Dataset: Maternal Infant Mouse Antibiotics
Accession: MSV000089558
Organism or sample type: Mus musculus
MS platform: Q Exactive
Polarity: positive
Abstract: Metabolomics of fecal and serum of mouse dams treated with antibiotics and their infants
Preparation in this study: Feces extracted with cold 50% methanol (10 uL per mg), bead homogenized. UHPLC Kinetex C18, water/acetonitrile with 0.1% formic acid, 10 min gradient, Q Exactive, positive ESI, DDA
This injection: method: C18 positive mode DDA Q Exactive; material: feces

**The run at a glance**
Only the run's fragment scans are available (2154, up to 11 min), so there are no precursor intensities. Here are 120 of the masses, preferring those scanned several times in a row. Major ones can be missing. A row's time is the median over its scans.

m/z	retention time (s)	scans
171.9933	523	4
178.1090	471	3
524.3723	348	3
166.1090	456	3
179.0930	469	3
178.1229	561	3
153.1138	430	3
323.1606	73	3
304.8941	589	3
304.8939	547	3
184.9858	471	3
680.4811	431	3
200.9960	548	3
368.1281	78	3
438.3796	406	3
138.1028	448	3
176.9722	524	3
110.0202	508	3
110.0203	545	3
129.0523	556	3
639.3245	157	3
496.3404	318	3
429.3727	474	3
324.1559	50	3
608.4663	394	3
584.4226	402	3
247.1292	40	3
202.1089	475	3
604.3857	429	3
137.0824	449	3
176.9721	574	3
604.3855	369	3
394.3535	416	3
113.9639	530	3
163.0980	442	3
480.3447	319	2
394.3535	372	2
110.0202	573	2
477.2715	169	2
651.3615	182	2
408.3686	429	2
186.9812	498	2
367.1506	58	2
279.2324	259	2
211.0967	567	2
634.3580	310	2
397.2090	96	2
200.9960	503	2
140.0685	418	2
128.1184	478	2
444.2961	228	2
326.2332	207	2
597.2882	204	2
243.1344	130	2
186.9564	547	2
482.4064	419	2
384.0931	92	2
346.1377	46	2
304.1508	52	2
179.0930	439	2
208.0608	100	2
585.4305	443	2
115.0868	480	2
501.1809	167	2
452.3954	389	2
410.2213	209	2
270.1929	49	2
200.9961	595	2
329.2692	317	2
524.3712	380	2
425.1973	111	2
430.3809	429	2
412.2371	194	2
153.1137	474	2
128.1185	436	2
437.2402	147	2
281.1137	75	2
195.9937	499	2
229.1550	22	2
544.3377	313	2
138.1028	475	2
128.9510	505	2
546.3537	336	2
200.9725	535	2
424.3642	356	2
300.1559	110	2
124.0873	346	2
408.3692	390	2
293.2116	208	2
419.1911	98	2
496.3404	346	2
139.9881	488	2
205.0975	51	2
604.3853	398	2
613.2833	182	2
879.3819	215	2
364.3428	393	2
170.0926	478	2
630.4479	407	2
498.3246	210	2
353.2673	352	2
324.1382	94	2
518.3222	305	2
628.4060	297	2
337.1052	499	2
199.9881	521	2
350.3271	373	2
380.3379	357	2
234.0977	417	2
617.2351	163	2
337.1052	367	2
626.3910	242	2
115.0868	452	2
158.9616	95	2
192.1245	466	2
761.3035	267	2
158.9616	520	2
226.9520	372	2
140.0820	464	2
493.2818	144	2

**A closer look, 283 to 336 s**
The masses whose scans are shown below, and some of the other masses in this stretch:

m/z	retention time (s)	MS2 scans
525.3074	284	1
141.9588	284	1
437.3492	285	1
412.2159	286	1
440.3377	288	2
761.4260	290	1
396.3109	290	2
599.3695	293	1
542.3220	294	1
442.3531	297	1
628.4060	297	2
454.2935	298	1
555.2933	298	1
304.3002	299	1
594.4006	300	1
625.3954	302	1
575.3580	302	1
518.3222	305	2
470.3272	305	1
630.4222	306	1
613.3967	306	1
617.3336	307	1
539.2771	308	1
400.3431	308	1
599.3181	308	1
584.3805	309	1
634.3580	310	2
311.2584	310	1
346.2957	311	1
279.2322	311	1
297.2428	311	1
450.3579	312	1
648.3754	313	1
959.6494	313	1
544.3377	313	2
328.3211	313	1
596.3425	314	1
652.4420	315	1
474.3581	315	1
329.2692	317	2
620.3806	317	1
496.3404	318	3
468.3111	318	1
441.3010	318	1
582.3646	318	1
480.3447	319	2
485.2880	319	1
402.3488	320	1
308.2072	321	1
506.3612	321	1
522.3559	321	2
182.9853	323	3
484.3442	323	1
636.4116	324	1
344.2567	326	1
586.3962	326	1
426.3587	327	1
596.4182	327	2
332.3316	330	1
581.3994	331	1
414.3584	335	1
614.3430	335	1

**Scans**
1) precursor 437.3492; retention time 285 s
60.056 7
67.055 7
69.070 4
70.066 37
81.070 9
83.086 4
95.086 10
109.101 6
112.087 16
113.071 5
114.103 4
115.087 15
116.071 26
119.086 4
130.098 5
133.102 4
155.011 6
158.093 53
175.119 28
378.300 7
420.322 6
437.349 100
C24H45N4O3+; most likely C24H44N4O3 as [M+H]+. No structure assigned. Estimated probability 0.98.
Peak assignments:
67.055: C5H7+
69.070: C5H9+
70.066: C4H8N+
81.070: C6H9+
83.086: C6H11+
95.086: C7H11+
109.101: C8H13+
112.087: C5H10N3+
113.071: C5H9N2O+
114.103: C5H12N3+
115.087: C5H11N2O+
116.071: C5H10NO2+
119.086: C9H11+
130.098: C5H12N3O+
133.102: C10H13+
158.093: C6H12N3O2+
175.119: C6H15N4O2+
378.300: C23H40NO3+ loss of CH5N3
420.322: C24H42N3O3+ loss of NH3
437.349: precursor

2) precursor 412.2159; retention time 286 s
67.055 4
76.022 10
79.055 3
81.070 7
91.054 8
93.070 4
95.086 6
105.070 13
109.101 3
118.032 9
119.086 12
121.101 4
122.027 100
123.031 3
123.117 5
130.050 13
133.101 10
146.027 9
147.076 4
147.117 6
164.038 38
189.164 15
C21H34NO5S+; most likely C21H33NO5S as [M+H]+. No structure assigned. Estimated probability 0.92. Class: Carboxylic acids and derivatives.
Peak assignments:
76.022: C2H6NS+
81.070: C6H9+
91.054: C7H7+
95.086: C7H11+
105.070: C8H9+
118.032: C4H8NOS+
119.086: C9H11+
122.027: C3H8NO2S+
123.117: C9H15+
130.050: C5H8NO3+
133.101: C10H13+
146.027: C5H8NO2S+
147.117: C11H15+
164.038: C5H10NO3S+
189.164: C14H21+
Candidates for C21H33NO5S [M+H]+, with the chance of each:
14% CCCCCCCC=CC=CC=CC(CC(=O)O)SCC(NC(C)=O)C(=O)O (in silico)
3% CCCCCC=CC=CC=CC(CCCC(=O)O)SCC(NC(C)=O)C(=O)O (in silico)
83% something else

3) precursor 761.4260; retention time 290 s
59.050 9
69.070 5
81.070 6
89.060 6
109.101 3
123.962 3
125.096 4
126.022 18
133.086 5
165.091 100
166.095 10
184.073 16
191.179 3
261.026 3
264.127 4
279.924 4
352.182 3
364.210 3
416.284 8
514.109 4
Fragments with one fitting formula: 165.091 C10H13O2+, 133.086 C6H13O3+, 89.060 C4H9O2+, 81.070 C6H9+, 69.070 C5H9+, 59.050 C3H7O+.

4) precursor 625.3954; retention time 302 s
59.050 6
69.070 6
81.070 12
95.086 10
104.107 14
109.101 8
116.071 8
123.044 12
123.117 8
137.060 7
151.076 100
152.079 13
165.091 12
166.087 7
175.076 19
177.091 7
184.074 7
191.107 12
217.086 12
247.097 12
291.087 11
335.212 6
Fragments with one fitting formula: 166.087 C9H12NO2+, 151.076 C9H11O2+, 123.117 C9H15+, 123.044 C7H7O2+, 116.071 C5H10NO2+, 109.101 C8H13+, 104.107 C5H14NO+, 95.086 C7H11+, 81.070 C6H9+, 69.070 C5H9+, 59.050 C3H7O+.

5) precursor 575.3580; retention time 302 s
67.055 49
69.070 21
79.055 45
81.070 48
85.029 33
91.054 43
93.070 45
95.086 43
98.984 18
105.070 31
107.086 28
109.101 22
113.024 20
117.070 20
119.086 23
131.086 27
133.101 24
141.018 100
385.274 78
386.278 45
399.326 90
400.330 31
Neutral losses: C6H8O6 to 399.326. Fragments with one fitting formula: 141.018 C6H5O4+, 133.101 C10H13+, 131.086 C10H11+, 119.086 C9H11+, 117.070 C9H9+, 113.024 C5H5O3+, 109.101 C8H13+, 107.086 C8H11+, 105.070 C8H9+, 95.086 C7H11+, 93.070 C7H9+, 91.054 C7H7+, 85.029 C4H5O2+, 81.070 C6H9+, 79.055 C6H7+, 69.070 C5H9+, 67.055 C5H7+. Often a marker: 91.054 (benzyl or tropylium); isomers are possible.

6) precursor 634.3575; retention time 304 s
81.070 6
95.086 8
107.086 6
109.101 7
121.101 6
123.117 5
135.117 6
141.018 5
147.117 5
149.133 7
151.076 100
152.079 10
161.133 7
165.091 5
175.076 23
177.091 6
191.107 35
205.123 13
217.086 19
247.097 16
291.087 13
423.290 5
C34H52NO10+; most likely C34H48O10 as [M+NH4]+. No structure assigned. Estimated probability 0.98.
Peak assignments:
81.070: C6H9+
95.086: C7H11+
107.086: C8H11+
109.101: C8H13+
121.101: C9H13+
123.117: C9H15+
135.117: C10H15+
141.018: C6H5O4+
147.117: C11H15+
149.133: C11H17+
151.076: C9H11O2+
161.133: C12H17+
165.091: C10H13O2+
175.076: C11H11O2+
177.091: C11H13O2+
191.107: C12H15O2+
205.123: C13H17O2+
217.086: C13H13O3+
247.097: C14H15O4+
291.087: C15H15O6+
423.290: C28H39O3+

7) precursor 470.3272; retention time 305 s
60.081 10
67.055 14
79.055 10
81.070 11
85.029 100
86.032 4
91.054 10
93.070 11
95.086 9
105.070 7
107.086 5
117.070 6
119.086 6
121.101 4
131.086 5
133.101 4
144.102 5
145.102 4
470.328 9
Composition C29H44NO4+; not identified further. Estimated probability 0.99. Class: Fatty Acyls.
Peak assignments:
60.081: C3H10N+
67.055: C5H7+
79.055: C6H7+
81.070: C6H9+
85.029: C4H5O2+
91.054: C7H7+
93.070: C7H9+
95.086: C7H11+
105.070: C8H9+
107.086: C8H11+
117.070: C9H9+
119.086: C9H11+
121.101: C9H13+
131.086: C10H11+
133.101: C10H13+
144.102: C7H14NO2+
470.328: precursor

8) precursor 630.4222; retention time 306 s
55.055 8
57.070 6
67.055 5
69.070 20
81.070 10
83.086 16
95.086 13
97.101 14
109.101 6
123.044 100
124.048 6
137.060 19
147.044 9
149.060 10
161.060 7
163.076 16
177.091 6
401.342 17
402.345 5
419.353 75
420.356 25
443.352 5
Composition C33H60NO10+; not identified further. Another ion of the same compound would help confirm this. Estimated probability 0.94.
Peak assignments:
55.055: C4H7+
57.070: C4H9+
67.055: C5H7+
69.070: C5H9+
81.070: C6H9+
83.086: C6H11+
95.086: C7H11+
97.101: C7H13+
109.101: C8H13+
123.044: C7H7O2+
137.060: C8H9O2+
147.044: C9H7O2+
149.060: C9H9O2+
161.060: C10H9O2+
163.076: C10H11O2+
177.091: C11H13O2+
401.342: C27H45O2+
419.353: C27H47O3+

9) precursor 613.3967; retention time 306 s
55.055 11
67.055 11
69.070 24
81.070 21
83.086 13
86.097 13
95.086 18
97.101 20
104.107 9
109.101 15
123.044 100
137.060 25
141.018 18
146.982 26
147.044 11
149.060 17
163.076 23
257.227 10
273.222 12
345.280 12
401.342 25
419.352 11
Fragments with one fitting formula: 141.018 C6H5O4+, 137.060 C8H9O2+, 123.044 C7H7O2+, 109.101 C8H13+, 104.107 C5H14NO+, 97.101 C7H13+, 95.086 C7H11+, 86.097 C5H12N+, 83.086 C6H11+, 81.070 C6H9+, 69.070 C5H9+, 67.055 C5H7+, 55.055 C4H7+. Candidate ion formulas, none certain: C34H53N4O6+ 0.23.

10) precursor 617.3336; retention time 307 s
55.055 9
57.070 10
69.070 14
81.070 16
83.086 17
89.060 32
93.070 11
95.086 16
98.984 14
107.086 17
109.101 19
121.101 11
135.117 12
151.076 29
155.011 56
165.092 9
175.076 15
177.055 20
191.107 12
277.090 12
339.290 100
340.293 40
Elutes with scan 6, and the two masses fit one molecule, C34H48O10, as [M+NH4]+ there and [M+H]+ here. So this ion is probably C34H49O10+.
Peak assignments:
55.055: C4H7+
57.070: C4H9+
69.070: C5H9+
81.070: C6H9+
83.086: C6H11+
93.070: C7H9+
95.086: C7H11+
107.086: C8H11+
109.101: C8H13+
121.101: C9H13+
135.117: C10H15+
151.076: C9H11O2+
165.092: C10H13O2+
175.076: C11H11O2+
177.055: C10H9O3+
191.107: C12H15O2+
339.290: C21H39O3+

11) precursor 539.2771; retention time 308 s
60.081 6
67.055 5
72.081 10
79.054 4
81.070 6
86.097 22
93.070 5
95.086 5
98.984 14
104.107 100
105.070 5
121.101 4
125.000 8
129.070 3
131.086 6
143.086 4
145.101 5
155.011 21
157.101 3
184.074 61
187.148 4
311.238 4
Fragments with one fitting formula: 131.086 C10H11+, 104.107 C5H14NO+, 95.086 C7H11+, 86.097 C5H12N+, 81.070 C6H9+, 72.081 C4H10N+, 60.081 C3H10N+. Often a marker: 104.107 (choline); isomers are possible.

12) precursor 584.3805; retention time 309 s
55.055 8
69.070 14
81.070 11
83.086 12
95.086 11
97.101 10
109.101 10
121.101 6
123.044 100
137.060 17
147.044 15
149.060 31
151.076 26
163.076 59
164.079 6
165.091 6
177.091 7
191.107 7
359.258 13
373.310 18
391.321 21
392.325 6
C31H54NO9+; most likely C31H50O9 as [M+NH4]+. No structure assigned. Estimated probability 0.98.
Peak assignments:
55.055: C4H7+
69.070: C5H9+
81.070: C6H9+
83.086: C6H11+
95.086: C7H11+
97.101: C7H13+
109.101: C8H13+
121.101: C9H13+
123.044: C7H7O2+
137.060: C8H9O2+
147.044: C9H7O2+
149.060: C9H9O2+
151.076: C9H11O2+
163.076: C10H11O2+
165.091: C10H13O2+
177.091: C11H13O2+
191.107: C12H15O2+
359.258: C23H35O3+
373.310: C25H41O2+
391.321: C25H43O3+

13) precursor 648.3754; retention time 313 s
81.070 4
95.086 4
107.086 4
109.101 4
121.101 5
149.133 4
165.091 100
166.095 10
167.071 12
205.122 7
C35H54NO10+; most likely C35H50O10 as [M+NH4]+. No structure assigned. Estimated probability 0.90.
Peak assignments:
107.086: C8H11+
109.101: C8H13+
121.101: C9H13+
149.133: C11H17+
165.091: C10H13O2+
167.071: C9H11O3+
205.122: C13H17O2+

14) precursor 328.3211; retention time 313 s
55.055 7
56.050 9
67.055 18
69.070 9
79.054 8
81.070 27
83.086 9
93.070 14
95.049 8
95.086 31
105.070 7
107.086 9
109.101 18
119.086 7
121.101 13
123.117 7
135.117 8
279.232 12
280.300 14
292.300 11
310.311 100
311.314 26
Tentative composition C20H42NO2+. Estimated probability 0.80.
Peak assignments:
55.055: C4H7+
56.050: C3H6N+
67.055: C5H7+
69.070: C5H9+
79.054: C6H7+
81.070: C6H9+
83.086: C6H11+
93.070: C7H9+
95.049: C6H7O+
95.086: C7H11+
105.070: C8H9+
107.086: C8H11+
109.101: C8H13+
119.086: C9H11+
121.101: C9H13+
123.117: C9H15+
135.117: C10H15+
280.300: C19H38N+ loss of CH4O2
292.300: C20H38N+ loss of 2 H2O
310.311: C20H40NO+ loss of H2O

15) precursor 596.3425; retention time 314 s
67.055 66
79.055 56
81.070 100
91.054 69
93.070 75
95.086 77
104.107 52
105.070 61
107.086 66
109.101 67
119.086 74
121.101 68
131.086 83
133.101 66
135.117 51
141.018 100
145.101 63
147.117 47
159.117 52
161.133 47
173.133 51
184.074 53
Fragments with one fitting formula: 173.133 C13H17+, 161.133 C12H17+, 159.117 C12H15+, 147.117 C11H15+, 145.101 C11H13+, 141.018 C6H5O4+, 135.117 C10H15+, 133.101 C10H13+, 131.086 C10H11+, 121.101 C9H13+, 119.086 C9H11+, 109.101 C8H13+, 107.086 C8H11+, 105.070 C8H9+, 104.107 C5H14NO+, 95.086 C7H11+, 93.070 C7H9+, 91.054 C7H7+, 81.070 C6H9+, 79.055 C6H7+, 67.055 C5H7+. Often a marker: 104.107 (choline), 91.054 (benzyl or tropylium); isomers are possible. Candidate ion formulas, none certain: C31H50NO10+ 0.22.

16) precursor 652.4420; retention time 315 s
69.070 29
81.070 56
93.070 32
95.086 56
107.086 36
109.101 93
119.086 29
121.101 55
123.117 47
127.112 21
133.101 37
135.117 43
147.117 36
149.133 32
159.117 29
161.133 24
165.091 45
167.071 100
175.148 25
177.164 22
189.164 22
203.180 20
Tentative composition C36H62NO9+. Estimated probability 0.62.
Peak assignments:
69.070: C5H9+
81.070: C6H9+
93.070: C7H9+
95.086: C7H11+
107.086: C8H11+
109.101: C8H13+
119.086: C9H11+
121.101: C9H13+
123.117: C9H15+
127.112: C8H15O+
133.101: C10H13+
135.117: C10H15+
147.117: C11H15+
149.133: C11H17+
159.117: C12H15+
161.133: C12H17+
165.091: C10H13O2+
167.071: C9H11O3+
175.148: C13H19+
177.164: C13H21+
189.164: C14H21+
203.180: C15H23+

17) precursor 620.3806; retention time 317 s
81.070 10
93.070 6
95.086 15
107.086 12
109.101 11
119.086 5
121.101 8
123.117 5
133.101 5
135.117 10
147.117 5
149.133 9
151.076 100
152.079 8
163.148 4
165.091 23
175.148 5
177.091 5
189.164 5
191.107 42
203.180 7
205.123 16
C34H54NO9+; most likely C34H50O9 as [M+NH4]+. No structure assigned. Estimated probability 0.96.
Peak assignments:
81.070: C6H9+
93.070: C7H9+
95.086: C7H11+
107.086: C8H11+
109.101: C8H13+
119.086: C9H11+
121.101: C9H13+
123.117: C9H15+
133.101: C10H13+
135.117: C10H15+
147.117: C11H15+
149.133: C11H17+
151.076: C9H11O2+
165.091: C10H13O2+
175.148: C13H19+
177.091: C11H13O2+
189.164: C14H21+
191.107: C12H15O2+
203.180: C15H23+
205.123: C13H17O2+

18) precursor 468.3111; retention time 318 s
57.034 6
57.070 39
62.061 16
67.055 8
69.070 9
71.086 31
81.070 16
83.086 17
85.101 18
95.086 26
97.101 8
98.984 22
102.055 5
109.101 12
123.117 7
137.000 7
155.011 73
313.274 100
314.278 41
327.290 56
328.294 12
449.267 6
Fragments with one fitting formula: 123.117 C9H15+, 109.101 C8H13+, 102.055 C4H8NO2+, 97.101 C7H13+, 95.086 C7H11+, 85.101 C6H13+, 83.086 C6H11+, 81.070 C6H9+, 71.086 C5H11+, 69.070 C5H9+, 67.055 C5H7+, 62.061 C2H8NO+, 57.070 C4H9+.

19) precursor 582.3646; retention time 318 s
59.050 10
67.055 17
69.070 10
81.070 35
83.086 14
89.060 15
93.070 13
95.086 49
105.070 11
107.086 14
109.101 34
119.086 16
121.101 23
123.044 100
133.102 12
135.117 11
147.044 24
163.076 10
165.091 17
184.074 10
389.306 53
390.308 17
Tentative composition C31H52NO9+. Estimated probability 0.55.
Peak assignments:
59.050: C3H7O+
67.055: C5H7+
69.070: C5H9+
81.070: C6H9+
83.086: C6H11+
93.070: C7H9+
95.086: C7H11+
105.070: C8H9+
107.086: C8H11+
109.101: C8H13+
119.086: C9H11+
121.101: C9H13+
123.044: C7H7O2+
133.102: C10H13+
135.117: C10H15+
147.044: C9H7O2+
163.076: C10H11O2+
165.091: C10H13O2+
389.306: C25H41O3+

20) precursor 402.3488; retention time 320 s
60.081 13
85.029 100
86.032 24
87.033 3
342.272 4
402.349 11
Fragments with one fitting formula: 85.029 C4H5O2+, 60.081 C3H10N+. Often a marker: 85.029 (the acylcarnitine marker); isomers are possible.

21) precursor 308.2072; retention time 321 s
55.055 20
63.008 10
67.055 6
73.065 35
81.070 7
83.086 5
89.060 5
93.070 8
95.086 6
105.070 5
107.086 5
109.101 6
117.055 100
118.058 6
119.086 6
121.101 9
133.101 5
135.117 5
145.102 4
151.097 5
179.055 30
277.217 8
C14H30NO6+; most likely C14H26O6 as [M+NH4]+. No structure assigned. Estimated probability 0.92.
Peak assignments:
55.055: C4H7+
63.008: CH3O3+
67.055: C5H7+
73.065: C4H9O+
81.070: C6H9+
83.086: C6H11+
89.060: C4H9O2+
93.070: C7H9+
95.086: C7H11+
105.070: C8H9+
107.086: C8H11+
109.101: C8H13+
117.055: C5H9O3+
119.086: C9H11+
121.101: C9H13+
133.101: C10H13+
135.117: C10H15+
145.102: C11H13+
151.097: C6H15O4+
179.055: C6H11O6+
Candidates for C14H26O6 [M+NH4]+, with the chance of each:
11% CC(OC(=O)OC(C)(C)C)C(C)OC(=O)OC(C)(C)C
8% CC(C)(C)OC(=O)OCCCCOC(=O)OC(C)(C)C (in silico)
4% butan-2-yl 3-butan-2-yloxycarbonyloxybutan-2-yl carbonate, CCC(C)OC(=O)OC(C)C(C)OC(=O)OC(C)CC
77% something else

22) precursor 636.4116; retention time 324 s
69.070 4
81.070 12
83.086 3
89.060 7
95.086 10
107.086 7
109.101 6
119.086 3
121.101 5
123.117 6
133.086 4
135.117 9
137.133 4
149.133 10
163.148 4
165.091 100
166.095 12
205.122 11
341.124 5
C35H58NO9+; most likely C35H54O9 as [M+NH4]+. No structure assigned. Estimated probability 0.97.
Peak assignments:
69.070: C5H9+
81.070: C6H9+
95.086: C7H11+
107.086: C8H11+
109.101: C8H13+
121.101: C9H13+
123.117: C9H15+
135.117: C10H15+
137.133: C10H17+
149.133: C11H17+
163.148: C12H19+
165.091: C10H13O2+
205.122: C13H17O2+
341.124: C16H21O8+

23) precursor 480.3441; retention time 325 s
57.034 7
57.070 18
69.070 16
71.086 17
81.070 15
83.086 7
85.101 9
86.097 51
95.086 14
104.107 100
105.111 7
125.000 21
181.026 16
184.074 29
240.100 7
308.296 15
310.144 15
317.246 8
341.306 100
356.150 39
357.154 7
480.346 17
Likely the lipid LPC O-16:1 (C24H50NO6P, [M+H]+). Estimated probability 0.74.
Peak assignments:
57.034: C3H5O+
57.070: C4H9+
69.070: C5H9+
71.086: C5H11+
81.070: C6H9+
83.086: C6H11+
85.101: C6H13+
86.097: C5H12N+
95.086: C7H11+
104.107: C5H14NO+
125.000: C2H6O4P+
181.026: C5H10O5P+
184.074: C5H15NO4P+
240.100: C8H19NO5P+
308.296: C20H38NO+
341.306: C21H41O3+
480.346: precursor

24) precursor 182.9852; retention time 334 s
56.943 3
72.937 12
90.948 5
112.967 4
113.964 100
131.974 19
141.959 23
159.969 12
Reads as inorganic or metal-containing ion. Estimated probability 0.80.

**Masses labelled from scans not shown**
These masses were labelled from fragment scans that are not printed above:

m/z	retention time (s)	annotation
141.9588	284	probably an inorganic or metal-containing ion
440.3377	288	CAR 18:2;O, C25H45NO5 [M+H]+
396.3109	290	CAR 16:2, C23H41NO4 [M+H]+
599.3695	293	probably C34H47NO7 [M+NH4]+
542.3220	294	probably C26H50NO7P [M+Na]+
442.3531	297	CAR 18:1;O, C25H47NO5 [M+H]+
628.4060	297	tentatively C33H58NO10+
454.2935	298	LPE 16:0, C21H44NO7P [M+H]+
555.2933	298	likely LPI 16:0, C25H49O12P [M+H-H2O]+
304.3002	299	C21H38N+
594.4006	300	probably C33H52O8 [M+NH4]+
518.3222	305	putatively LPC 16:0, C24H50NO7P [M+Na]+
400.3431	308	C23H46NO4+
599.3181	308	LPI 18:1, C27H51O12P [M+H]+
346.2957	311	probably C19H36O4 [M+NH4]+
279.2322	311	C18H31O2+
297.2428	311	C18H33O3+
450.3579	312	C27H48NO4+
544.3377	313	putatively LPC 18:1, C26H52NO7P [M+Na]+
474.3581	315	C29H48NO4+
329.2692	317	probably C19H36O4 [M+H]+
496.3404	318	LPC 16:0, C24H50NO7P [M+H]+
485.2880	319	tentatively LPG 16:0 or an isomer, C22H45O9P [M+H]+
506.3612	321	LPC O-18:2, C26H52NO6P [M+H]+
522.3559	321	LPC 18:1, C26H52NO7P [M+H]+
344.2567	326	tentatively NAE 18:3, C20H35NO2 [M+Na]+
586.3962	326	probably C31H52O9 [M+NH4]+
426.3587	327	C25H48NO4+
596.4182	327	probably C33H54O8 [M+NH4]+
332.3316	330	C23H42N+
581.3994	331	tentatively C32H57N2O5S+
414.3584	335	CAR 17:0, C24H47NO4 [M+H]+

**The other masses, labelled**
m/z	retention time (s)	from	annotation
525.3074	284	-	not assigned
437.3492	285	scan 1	probably C24H44N4O3 [M+H]+
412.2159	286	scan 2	probably C21H33NO5S [M+H]+
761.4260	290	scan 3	not assigned
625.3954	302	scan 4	not assigned
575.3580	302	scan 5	not assigned
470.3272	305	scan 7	C29H44NO4+
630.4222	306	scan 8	probably C33H60NO10+
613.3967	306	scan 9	not assigned
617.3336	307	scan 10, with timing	probably [M+H]+ of the molecule that gives 634.3580 (C34H48O10)
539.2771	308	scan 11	not assigned
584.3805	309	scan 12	probably C31H50O9 [M+NH4]+
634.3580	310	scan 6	probably C34H48O10 [M+NH4]+
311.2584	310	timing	probably [M+H-H2O]+ of the molecule that gives 346.2957 (C19H36O4)
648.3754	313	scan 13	probably C35H50O10 [M+NH4]+
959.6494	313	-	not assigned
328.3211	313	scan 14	tentatively C20H42NO2+
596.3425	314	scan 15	not assigned
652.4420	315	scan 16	tentatively C36H62NO9+
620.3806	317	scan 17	probably C34H50O9 [M+NH4]+
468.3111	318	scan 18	not assigned
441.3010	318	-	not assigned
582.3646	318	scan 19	tentatively C31H52NO9+
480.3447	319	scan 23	likely LPC O-16:1, C24H50NO6P [M+H]+
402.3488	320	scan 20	not assigned
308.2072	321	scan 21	probably C14H26O6 [M+NH4]+
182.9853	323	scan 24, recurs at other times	probably an inorganic or metal-containing ion (perhaps background, or a peak's tail)
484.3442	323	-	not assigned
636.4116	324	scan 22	probably C35H54O9 [M+NH4]+
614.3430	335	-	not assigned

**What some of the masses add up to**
- At 310 s, 2 masses probably come from one molecule, C34H48O10: 634.3580 [M+NH4]+ and 617.3336 [M+H]+.
- At 311 s, 2 masses probably come from one molecule, C19H36O4: 346.2957 [M+NH4]+ and 311.2584 [M+H-H2O]+.